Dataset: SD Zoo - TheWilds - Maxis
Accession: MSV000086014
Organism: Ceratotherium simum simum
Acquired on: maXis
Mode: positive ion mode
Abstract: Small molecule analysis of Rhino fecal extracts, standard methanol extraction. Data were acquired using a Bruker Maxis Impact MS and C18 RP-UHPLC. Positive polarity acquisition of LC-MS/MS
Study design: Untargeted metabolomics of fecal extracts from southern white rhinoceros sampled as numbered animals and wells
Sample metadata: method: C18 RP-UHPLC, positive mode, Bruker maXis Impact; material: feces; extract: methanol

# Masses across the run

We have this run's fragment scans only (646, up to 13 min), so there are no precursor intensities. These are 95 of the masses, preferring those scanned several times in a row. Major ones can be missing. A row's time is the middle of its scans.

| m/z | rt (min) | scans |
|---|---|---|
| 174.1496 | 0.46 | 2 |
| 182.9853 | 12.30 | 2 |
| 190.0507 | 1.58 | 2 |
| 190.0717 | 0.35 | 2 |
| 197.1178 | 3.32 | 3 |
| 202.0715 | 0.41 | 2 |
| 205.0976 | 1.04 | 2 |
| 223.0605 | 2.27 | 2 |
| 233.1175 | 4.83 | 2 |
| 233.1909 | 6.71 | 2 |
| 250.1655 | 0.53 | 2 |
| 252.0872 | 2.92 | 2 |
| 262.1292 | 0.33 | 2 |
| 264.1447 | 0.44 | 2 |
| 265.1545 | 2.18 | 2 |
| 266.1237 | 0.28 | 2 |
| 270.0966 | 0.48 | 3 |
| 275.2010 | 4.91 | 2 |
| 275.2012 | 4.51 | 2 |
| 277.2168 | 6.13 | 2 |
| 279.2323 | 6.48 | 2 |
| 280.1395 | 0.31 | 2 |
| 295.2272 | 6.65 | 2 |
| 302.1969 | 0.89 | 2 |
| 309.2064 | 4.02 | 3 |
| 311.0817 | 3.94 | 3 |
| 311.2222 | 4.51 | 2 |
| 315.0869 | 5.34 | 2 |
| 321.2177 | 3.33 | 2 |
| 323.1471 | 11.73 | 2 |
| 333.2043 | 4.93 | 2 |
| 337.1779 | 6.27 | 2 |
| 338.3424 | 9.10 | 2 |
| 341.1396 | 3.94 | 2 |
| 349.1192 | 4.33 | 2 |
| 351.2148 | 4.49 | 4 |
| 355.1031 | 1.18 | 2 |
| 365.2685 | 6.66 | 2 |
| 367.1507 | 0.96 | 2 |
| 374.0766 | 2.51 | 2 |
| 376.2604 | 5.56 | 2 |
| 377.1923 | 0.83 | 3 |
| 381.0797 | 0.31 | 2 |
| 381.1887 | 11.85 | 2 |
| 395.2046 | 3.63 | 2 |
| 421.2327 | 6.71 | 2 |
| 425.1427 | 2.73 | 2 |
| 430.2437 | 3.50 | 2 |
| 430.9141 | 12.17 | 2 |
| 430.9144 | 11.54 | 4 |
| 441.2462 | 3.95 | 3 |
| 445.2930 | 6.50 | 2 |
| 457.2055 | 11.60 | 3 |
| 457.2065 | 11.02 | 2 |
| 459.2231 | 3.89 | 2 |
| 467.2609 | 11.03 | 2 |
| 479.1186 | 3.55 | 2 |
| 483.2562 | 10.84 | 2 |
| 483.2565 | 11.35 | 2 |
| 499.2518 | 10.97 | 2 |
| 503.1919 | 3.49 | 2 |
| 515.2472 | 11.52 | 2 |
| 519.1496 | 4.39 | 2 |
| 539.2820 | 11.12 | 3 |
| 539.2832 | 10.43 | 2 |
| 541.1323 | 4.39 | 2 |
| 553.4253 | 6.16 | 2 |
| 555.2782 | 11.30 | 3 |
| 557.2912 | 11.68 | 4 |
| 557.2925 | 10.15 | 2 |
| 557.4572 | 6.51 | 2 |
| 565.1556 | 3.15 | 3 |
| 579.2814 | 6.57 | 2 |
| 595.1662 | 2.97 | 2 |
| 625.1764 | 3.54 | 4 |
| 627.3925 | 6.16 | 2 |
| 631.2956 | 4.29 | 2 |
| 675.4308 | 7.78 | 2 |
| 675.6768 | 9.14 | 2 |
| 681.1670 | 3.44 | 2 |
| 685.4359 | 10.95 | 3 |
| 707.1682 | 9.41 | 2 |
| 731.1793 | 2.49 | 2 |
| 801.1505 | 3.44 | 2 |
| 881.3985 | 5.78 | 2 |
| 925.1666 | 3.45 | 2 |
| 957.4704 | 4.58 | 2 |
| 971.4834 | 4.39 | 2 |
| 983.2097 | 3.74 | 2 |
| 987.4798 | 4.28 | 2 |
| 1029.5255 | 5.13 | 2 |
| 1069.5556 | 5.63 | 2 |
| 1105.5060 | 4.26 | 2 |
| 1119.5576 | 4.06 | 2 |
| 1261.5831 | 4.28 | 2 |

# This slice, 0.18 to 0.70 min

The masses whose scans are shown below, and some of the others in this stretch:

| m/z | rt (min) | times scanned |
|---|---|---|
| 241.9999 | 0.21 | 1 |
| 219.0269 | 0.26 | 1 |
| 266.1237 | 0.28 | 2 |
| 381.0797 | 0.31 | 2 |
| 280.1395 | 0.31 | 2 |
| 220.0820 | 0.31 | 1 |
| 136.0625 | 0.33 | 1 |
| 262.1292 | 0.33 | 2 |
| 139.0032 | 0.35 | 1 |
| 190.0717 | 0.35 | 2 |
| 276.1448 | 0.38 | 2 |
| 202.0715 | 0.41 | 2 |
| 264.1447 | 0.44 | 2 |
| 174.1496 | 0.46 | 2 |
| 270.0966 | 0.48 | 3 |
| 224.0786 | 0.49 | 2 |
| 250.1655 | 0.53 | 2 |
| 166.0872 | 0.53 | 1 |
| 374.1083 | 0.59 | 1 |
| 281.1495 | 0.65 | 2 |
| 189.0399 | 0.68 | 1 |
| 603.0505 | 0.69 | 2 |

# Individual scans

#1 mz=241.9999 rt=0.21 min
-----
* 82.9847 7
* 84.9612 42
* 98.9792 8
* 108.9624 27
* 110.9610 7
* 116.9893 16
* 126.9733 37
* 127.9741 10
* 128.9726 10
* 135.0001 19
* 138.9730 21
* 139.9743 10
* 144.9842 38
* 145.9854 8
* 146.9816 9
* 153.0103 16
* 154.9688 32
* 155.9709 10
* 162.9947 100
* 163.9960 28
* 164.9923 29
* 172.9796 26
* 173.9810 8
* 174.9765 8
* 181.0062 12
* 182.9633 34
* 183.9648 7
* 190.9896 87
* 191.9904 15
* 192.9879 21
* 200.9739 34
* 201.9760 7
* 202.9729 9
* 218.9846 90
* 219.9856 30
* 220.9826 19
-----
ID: Likely inorganic or metal-containing ion. Estimated probability 0.80.

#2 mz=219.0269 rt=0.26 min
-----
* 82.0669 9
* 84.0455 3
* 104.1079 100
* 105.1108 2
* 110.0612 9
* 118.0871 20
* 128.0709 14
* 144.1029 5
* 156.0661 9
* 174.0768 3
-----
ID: Likely inorganic or metal-containing ion. This scan alone may not settle the call. Estimated probability 0.78.

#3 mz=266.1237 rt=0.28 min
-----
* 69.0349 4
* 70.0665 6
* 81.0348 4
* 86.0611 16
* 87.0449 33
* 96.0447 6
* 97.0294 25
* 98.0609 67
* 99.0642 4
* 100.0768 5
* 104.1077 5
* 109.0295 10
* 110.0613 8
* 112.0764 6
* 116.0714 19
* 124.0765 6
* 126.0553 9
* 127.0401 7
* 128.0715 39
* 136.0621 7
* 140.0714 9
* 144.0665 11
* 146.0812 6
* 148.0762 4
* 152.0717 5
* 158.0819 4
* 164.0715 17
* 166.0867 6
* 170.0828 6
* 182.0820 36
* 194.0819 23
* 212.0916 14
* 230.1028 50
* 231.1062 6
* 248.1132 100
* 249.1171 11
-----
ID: Ion formula C10H20NO7+; adduct and structure open. Estimated probability 1.00. Class: Carboxylic acids and derivatives.
Peak assignments:
- 69.0349 C4H5O+ loss of C6H15NO6
- 70.0665 C4H8N+ loss of C6H12O7
- 81.0348 C5H5O+
- 86.0611 C4H8NO+ loss of C6H12O6
- 87.0449 C4H7O2+ loss of C6H13NO5
- 96.0447 C5H6NO+
- 97.0294 C5H5O2+
- 98.0609 C5H8NO+ loss of C5H12O6
- 100.0768 C5H10NO+ loss of C5H10O6
- 104.1077 C5H14NO+ loss of C5H6O6
- 109.0295 C6H5O2+
- 110.0613 C6H8NO+
- 112.0764 C6H10NO+ loss of C4H10O6
- 116.0714 C5H10NO2+ loss of C5H10O5
- 124.0765 C7H10NO+
- 126.0553 C6H8NO2+
- 127.0401 C6H7O3+
- 128.0715 C6H10NO2+ loss of C4H10O5
- 136.0621 C4H10NO4+ loss of C6H10O3
- 140.0714 C7H10NO2+
- 144.0665 C6H10NO3+ loss of C4H10O4
- 146.0812 C6H12NO3+ loss of C4H8O4
- 148.0762 C9H10NO+
- 152.0717 C8H10NO2+
- 164.0715 C9H10NO2+
- 166.0867 C9H12NO2+
- 170.0828 C8H12NO3+
- 182.0820 C9H12NO3+
- 194.0819 C10H12NO3+
- 230.1028 C10H16NO5+ loss of 2 H2O
- 248.1132 C10H18NO6+ loss of H2O

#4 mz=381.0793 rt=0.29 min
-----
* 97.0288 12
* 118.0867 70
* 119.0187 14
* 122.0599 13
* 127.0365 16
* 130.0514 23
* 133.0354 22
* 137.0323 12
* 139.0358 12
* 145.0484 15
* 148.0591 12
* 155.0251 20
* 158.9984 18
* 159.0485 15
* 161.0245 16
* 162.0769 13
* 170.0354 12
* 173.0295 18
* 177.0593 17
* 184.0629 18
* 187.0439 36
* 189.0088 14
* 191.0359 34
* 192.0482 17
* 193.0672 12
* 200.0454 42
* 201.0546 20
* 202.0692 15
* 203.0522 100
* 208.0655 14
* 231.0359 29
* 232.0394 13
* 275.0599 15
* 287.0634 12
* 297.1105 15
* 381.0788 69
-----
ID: Low-mass fragments fit 130.0514 C5H8NO3+, 118.0867 C5H12NO2+, 97.0288 C5H5O2+. Formula: undetermined. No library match.

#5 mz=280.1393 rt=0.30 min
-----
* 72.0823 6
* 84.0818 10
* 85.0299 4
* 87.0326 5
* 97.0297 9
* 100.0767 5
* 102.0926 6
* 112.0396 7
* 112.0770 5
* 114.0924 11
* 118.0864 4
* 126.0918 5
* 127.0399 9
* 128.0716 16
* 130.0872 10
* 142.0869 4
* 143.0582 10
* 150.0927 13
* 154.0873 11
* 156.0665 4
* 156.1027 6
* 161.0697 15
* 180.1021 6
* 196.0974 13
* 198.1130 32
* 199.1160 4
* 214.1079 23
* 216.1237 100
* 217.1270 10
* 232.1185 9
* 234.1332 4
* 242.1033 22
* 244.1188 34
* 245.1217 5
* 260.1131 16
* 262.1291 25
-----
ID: C11H22NO7+; most likely C11H21NO7 as [M+H]+. No structure assigned. Estimated probability 0.97. Class: Carboxylic acids and derivatives.
Peak assignments:
- 84.0818 C5H10N+ loss of C6H12O7
- 97.0297 C5H5O2+
- 100.0767 C5H10NO+ loss of C6H12O6
- 102.0926 C5H12NO+ loss of C6H10O6
- 112.0396 C5H6NO2+
- 112.0770 C6H10NO+ loss of C5H12O6
- 114.0924 C6H12NO+ loss of C5H10O6
- 126.0918 C7H12NO+ loss of C4H10O6
- 127.0399 C6H7O3+
- 128.0716 C6H10NO2+ loss of C5H12O5
- 130.0872 C6H12NO2+ loss of C5H10O5
- 150.0927 C9H12NO+
- 154.0873 C8H12NO2+
- 156.1027 C8H14NO2+ loss of C3H8O5
- 180.1021 C10H14NO2+
- 196.0974 C10H14NO3+
- 198.1130 C10H16NO3+
- 214.1079 C10H16NO4+
- 216.1237 C10H18NO4+ loss of CH2O2 + H2O
- 232.1185 C10H18NO5+ loss of CH4O2
- 244.1188 C11H18NO5+ loss of 2 H2O
- 262.1291 C11H20NO6+ loss of H2O
Ranked candidates for C11H21NO7 [M+H]+:
- CC(C)C(NCC(=O)C(O)C(O)C(O)CO)C(=O)O (0.22)
- N-(1-Deoxy-1-fructosyl)valine, CC(C)C(NCC1(O)OC(CO)C(O)C1O)C(=O)O (0.20)
- N-(1-deoxy-fructopyranos-1-yl)-valine betaine, CC(C)C(NCC1(O)OCC(O)C(O)C1O)C(=O)O (0.19)
- CC(C)C(NC(C=O)C(O)C(O)C(O)CO)C(=O)O (0.08)
- not listed (0.31)

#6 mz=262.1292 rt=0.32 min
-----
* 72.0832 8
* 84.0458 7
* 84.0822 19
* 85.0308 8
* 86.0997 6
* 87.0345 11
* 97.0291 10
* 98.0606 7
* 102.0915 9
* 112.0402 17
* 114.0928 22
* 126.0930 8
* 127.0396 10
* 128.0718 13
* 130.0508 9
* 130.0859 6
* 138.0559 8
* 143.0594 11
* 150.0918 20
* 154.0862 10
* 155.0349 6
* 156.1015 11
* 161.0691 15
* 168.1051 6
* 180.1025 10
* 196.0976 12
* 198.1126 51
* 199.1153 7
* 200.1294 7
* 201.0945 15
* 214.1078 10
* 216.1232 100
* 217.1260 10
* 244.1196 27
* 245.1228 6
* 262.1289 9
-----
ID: Ion formula C11H20NO6+; adduct and structure open.

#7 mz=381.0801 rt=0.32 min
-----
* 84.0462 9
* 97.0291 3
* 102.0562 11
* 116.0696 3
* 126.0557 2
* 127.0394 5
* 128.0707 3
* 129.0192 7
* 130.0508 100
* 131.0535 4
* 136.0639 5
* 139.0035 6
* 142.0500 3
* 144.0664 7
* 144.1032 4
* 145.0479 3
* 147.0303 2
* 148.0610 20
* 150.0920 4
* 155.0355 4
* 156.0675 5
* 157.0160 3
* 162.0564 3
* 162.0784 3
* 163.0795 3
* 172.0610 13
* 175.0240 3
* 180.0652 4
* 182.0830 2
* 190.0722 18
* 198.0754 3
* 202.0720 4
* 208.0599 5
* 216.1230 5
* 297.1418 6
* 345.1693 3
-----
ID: Low-mass fragments fit 144.0664 C6H10NO3+, 130.0508 C5H8NO3+, 129.0192 C5H5O4+, 102.0562 C4H8NO2+. Formula: undetermined. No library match.

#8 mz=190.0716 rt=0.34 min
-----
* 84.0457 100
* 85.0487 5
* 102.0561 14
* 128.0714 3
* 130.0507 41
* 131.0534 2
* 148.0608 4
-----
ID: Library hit: N-acetyl-dl-glutamic acid; C7H11NO5; [M+H]+; CC(=O)NC(CCC(=O)O)C(=O)O. Class: Carboxylic acids and derivatives.
Peak assignments:
- 84.0457 C4H6NO+ loss of C3H6O4
- 102.0561 C4H8NO2+ loss of C3H4O3
- 130.0507 C5H8NO3+ (*CC(NC(C)=O)C(=O)O)
- 148.0608 C5H10NO4+ loss of C2H2O

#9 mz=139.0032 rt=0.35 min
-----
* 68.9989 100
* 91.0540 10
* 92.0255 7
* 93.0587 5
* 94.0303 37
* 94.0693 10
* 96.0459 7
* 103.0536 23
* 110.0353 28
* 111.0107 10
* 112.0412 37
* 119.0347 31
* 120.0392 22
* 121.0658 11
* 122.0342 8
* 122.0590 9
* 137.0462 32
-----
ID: Ion formula probably C6H3O4+. The call may need more than this one scan. Much of the strong signal is not assigned to this ion.

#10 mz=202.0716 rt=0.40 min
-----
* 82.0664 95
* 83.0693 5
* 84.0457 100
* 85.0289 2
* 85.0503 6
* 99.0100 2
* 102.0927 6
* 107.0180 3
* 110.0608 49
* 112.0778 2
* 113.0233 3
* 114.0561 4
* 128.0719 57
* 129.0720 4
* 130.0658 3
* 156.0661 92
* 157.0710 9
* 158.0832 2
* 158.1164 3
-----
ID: Ion formula probably C8H12NO5+. Estimated probability 0.89. Class: Carboxylic acids and derivatives.
Peak assignments:
- 82.0664 C5H8N+ loss of C3H4O5
- 84.0457 C4H6NO+ loss of C4H6O4
- 102.0927 C5H12NO+ loss of C3O4
- 110.0608 C6H8NO+ loss of C2H4O4
- 128.0719 C6H10NO2+ loss of C2H2O3
- 156.0661 C7H10NO3+ loss of CH2O2
Ranked candidates for C8H11NO5 [M+H]+:
- 1-(1-carboxyethyl)-5-oxopyrrolidine-2-carboxylic acid, CC(C(=O)O)N1C(=O)CCC1C(=O)O (0.16)
- 1-(1-carboxyethyl)-5-oxopyrrolidine-3-carboxylic acid, CC(C(=O)O)N1CC(C(=O)O)CC1=O (0.08)
- not listed (0.76)

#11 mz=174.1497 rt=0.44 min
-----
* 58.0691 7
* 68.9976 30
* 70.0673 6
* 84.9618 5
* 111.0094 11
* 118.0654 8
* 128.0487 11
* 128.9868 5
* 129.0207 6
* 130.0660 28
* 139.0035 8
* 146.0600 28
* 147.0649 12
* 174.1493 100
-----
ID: Ion formula probably C9H20NO2+. This scan alone may not settle the call.

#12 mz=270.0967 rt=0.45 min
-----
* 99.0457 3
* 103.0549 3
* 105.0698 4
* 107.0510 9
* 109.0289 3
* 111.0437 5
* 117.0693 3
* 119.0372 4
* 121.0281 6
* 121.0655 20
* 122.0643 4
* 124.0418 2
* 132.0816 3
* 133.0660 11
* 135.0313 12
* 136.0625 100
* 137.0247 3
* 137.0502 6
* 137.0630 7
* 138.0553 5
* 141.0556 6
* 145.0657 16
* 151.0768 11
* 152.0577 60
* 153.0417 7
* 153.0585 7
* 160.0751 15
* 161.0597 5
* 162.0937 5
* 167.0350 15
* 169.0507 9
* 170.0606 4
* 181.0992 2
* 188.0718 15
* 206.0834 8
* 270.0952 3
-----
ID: Ion formula probably C12H16NO6+. This scan alone may not settle the call. Much of the strong signal is not assigned to this ion.

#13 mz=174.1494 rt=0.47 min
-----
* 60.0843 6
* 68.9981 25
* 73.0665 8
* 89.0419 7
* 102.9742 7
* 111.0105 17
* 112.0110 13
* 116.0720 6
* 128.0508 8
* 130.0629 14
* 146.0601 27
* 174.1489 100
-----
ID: Ion formula probably C9H20NO2+.

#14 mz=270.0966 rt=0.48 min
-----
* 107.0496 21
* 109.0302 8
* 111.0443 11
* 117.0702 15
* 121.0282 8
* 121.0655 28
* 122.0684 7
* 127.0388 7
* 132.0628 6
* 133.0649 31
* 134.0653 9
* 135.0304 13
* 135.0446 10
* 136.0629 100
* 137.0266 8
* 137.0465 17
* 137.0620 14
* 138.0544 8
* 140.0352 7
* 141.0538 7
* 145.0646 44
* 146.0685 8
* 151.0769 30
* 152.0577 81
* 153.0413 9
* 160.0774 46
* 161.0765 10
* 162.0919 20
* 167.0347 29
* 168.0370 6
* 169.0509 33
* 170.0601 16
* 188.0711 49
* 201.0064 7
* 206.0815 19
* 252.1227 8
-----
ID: C12H16NO6+; most likely C12H15NO6 as [M+H]+. No structure assigned. This scan alone may not settle the call. Estimated probability 0.73.
Peak assignments:
- 107.0496 C7H7O+ loss of C5H9NO5
- 111.0443 C6H7O2+ loss of C6H9NO4
- 117.0702 C9H9+ loss of C3H7NO6
- 121.0282 C7H5O2+ loss of C5H11NO4
- 121.0655 C8H9O+ loss of C4H7NO5
- 127.0388 C6H7O3+ loss of C6H9NO3
- 133.0649 C9H9O+ loss of C3H7NO5
- 135.0304 C4H7O5+ loss of C8H9NO
- 135.0446 C8H7O2+ loss of C4H9NO4
- 140.0352 C6H6NO3+ loss of C6H10O3
- 151.0769 C9H11O2+ loss of C3H5NO4
- 153.0413 C4H9O6+ loss of C8H7N
- 160.0774 C10H10NO+ loss of C2H6O5
- 162.0919 C10H12NO+ loss of C2H4O5
- 167.0347 C8H7O4+ loss of C4H9NO2
- 169.0509 C8H9O4+ loss of C4H7NO2
- 188.0711 C11H10NO2+
- 206.0815 C11H12NO3+ loss of CH2O2 + H2O
Ranked candidates for C12H15NO6 [M+H]+:
- NC(CC(O)(Cc1ccc(O)cc1)C(=O)O)C(=O)O (0.12)
- not listed (0.88)

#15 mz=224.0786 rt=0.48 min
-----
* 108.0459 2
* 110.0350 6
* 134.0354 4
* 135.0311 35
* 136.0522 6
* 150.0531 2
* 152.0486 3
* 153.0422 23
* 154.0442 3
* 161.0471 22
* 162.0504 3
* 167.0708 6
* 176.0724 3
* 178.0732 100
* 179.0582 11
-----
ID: C8H10N5O3+; most likely C8H9N5O3 as [M+H]+. No structure assigned. Estimated probability 0.98. Class: Carboxylic acids and derivatives.
Peak assignments:
- 110.0350 C4H4N3O+ loss of C4H6N2O2
- 134.0354 C6H4N3O+ loss of C2H6N2O2
- 135.0311 C5H3N4O+ loss of C3H7NO2
- 136.0522 C6H6N3O+ loss of C2H4N2O2
- 153.0422 C5H5N4O2+ loss of C3H5NO
- 161.0471 C7H5N4O+ loss of CH5NO2
- 178.0732 C7H8N5O+ loss of CH2O2
- 179.0582 C7H7N4O2+ loss of CH3NO
Ranked candidates for C8H9N5O3 [M+H]+:
- 2-[(6-oxo-1,7-dihydropurin-2-yl)amino]propanoic acid, CC(Nc1nc2nc[nH]c2c(=O)[nH]1)C(=O)O (0.47)
- N2-Carboxyethyl-guanine, O=C(O)CCNc1nc2nc[nH]c2c(=O)[nH]1 (0.08)
- not listed (0.45)

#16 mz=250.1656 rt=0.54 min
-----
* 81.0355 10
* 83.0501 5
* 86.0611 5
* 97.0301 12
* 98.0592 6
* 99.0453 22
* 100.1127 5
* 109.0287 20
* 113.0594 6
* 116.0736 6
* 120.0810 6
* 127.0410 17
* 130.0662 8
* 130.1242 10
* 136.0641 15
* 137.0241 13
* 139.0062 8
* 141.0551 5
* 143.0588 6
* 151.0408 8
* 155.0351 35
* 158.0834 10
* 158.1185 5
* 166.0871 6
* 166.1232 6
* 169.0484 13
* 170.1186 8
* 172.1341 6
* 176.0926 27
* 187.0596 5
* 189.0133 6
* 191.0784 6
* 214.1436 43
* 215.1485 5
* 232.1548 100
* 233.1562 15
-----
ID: Ion formula probably C11H24NO5+.

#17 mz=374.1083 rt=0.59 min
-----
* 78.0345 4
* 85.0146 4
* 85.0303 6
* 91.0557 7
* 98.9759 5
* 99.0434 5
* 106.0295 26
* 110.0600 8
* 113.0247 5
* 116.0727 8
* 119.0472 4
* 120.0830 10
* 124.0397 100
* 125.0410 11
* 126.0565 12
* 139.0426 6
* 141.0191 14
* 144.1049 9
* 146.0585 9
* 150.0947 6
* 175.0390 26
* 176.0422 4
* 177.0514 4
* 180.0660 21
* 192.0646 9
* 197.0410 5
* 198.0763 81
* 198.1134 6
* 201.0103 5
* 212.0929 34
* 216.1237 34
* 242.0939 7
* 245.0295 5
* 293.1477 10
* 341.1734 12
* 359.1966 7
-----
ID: C15H20NO10+; most likely C15H19NO10 as [M+H]+. No structure assigned. Estimated probability 0.89. Class: Organooxygen compounds.
Peak assignments:
- 78.0345 C5H4N+
- 91.0557 C7H7+
- 106.0295 C6H4NO+
- 110.0600 C6H8NO+
- 113.0247 C5H5O3+
- 124.0397 C6H6NO2+
- 126.0565 C6H8NO2+
- 141.0191 C6H5O4+
- 180.0660 C9H10NO3+ loss of C6H10O7
- 198.0763 C9H12NO4+ loss of C6H8O6
- 198.1134 C10H16NO3+ loss of C5H4O7
- 212.0929 C10H14NO4+ loss of C5H6O6
Ranked candidates for C15H19NO10 [M+H]+:
- O=C(OCC(O)COC1OC(C(=O)O)C(O)C(O)C1O)c1cccnc1 (in silico) (0.16)
- O=C(OCC(CO)OC1OC(C(=O)O)C(O)C(O)C1O)c1cccnc1 (in silico) (0.07)
- not listed (0.77)

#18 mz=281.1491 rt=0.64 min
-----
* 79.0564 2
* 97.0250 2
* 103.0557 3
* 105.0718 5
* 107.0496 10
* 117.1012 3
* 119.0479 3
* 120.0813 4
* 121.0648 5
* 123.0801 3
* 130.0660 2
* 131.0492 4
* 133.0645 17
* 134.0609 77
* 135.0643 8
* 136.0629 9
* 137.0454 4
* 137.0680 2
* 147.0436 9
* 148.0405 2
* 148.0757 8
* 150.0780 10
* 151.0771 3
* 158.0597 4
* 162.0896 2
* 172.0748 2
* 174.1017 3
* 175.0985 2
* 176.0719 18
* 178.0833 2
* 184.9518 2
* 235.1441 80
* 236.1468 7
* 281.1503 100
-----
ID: Neutral losses: CH2O2 to 235.1441. Low-mass fragments fit 120.0813 C8H10N+. Formula: undetermined. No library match.

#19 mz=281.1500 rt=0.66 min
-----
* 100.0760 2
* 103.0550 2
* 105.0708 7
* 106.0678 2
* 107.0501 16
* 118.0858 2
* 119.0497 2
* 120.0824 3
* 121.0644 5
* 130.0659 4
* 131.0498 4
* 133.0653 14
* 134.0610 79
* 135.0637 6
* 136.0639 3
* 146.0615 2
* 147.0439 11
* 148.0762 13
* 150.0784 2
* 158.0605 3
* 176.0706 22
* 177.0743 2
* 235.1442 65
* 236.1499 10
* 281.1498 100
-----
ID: Ion formula probably C14H21N2O4+. Estimated probability 0.90. Class: Carboxylic acids and derivatives.
Peak assignments:
- 105.0708 C8H9+ loss of C6H12N2O4
- 107.0501 C7H7O+ loss of C7H14N2O3
- 130.0659 C9H8N+ loss of C5H13NO4
- 131.0498 C9H7O+ loss of C5H14N2O3
- 133.0653 C9H9O+ loss of C5H12N2O3
- 134.0610 C8H8NO+ loss of C6H13NO3
- 148.0762 C9H10NO+ loss of C5H11NO3
- 281.1498 precursor
Ranked candidates for C14H20N2O4 [M+H]+:
- CCC(C)C(N=Cc1c(CO)cnc(C)c1O)C(=O)O (0.17)
- Val-Tyr, CC(C)C(N)C(=O)NC(Cc1ccc(O)cc1)C(=O)O (0.03)
- not listed (0.80)

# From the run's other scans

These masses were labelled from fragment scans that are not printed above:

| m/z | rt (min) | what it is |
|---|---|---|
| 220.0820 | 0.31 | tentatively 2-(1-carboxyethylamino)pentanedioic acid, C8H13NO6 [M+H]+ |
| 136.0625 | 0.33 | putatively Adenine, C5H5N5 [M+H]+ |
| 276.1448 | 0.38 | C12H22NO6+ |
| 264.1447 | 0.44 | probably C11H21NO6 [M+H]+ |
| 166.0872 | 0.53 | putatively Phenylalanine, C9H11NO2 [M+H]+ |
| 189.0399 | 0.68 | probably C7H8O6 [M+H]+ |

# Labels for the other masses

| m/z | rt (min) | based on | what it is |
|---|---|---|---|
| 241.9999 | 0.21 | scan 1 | probably an inorganic or metal-containing ion |
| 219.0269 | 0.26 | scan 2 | probably an inorganic or metal-containing ion |
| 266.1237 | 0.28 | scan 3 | C10H20NO7+ |
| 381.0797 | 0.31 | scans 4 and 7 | unlabelled |
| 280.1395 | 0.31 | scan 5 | probably C11H21NO7 [M+H]+ |
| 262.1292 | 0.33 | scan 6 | probably C11H20NO6+ |
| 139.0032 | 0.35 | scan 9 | tentatively C6H3O4+ (the spectrum may be mixed) |
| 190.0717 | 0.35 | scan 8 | putatively N-acetyl-dl-glutamic acid, C7H11NO5 [M+H]+ |
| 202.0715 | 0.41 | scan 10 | tentatively C8H12NO5+ |
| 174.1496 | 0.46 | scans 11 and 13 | tentatively C9H20NO2+ |
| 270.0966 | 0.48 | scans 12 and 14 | probably C12H15NO6 [M+H]+ |
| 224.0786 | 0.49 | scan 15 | probably C8H9N5O3 [M+H]+ |
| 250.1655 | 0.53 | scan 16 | tentatively C11H24NO5+ |
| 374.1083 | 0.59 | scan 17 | probably C15H19NO10 [M+H]+ |
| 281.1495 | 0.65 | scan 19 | tentatively C14H21N2O4+ |
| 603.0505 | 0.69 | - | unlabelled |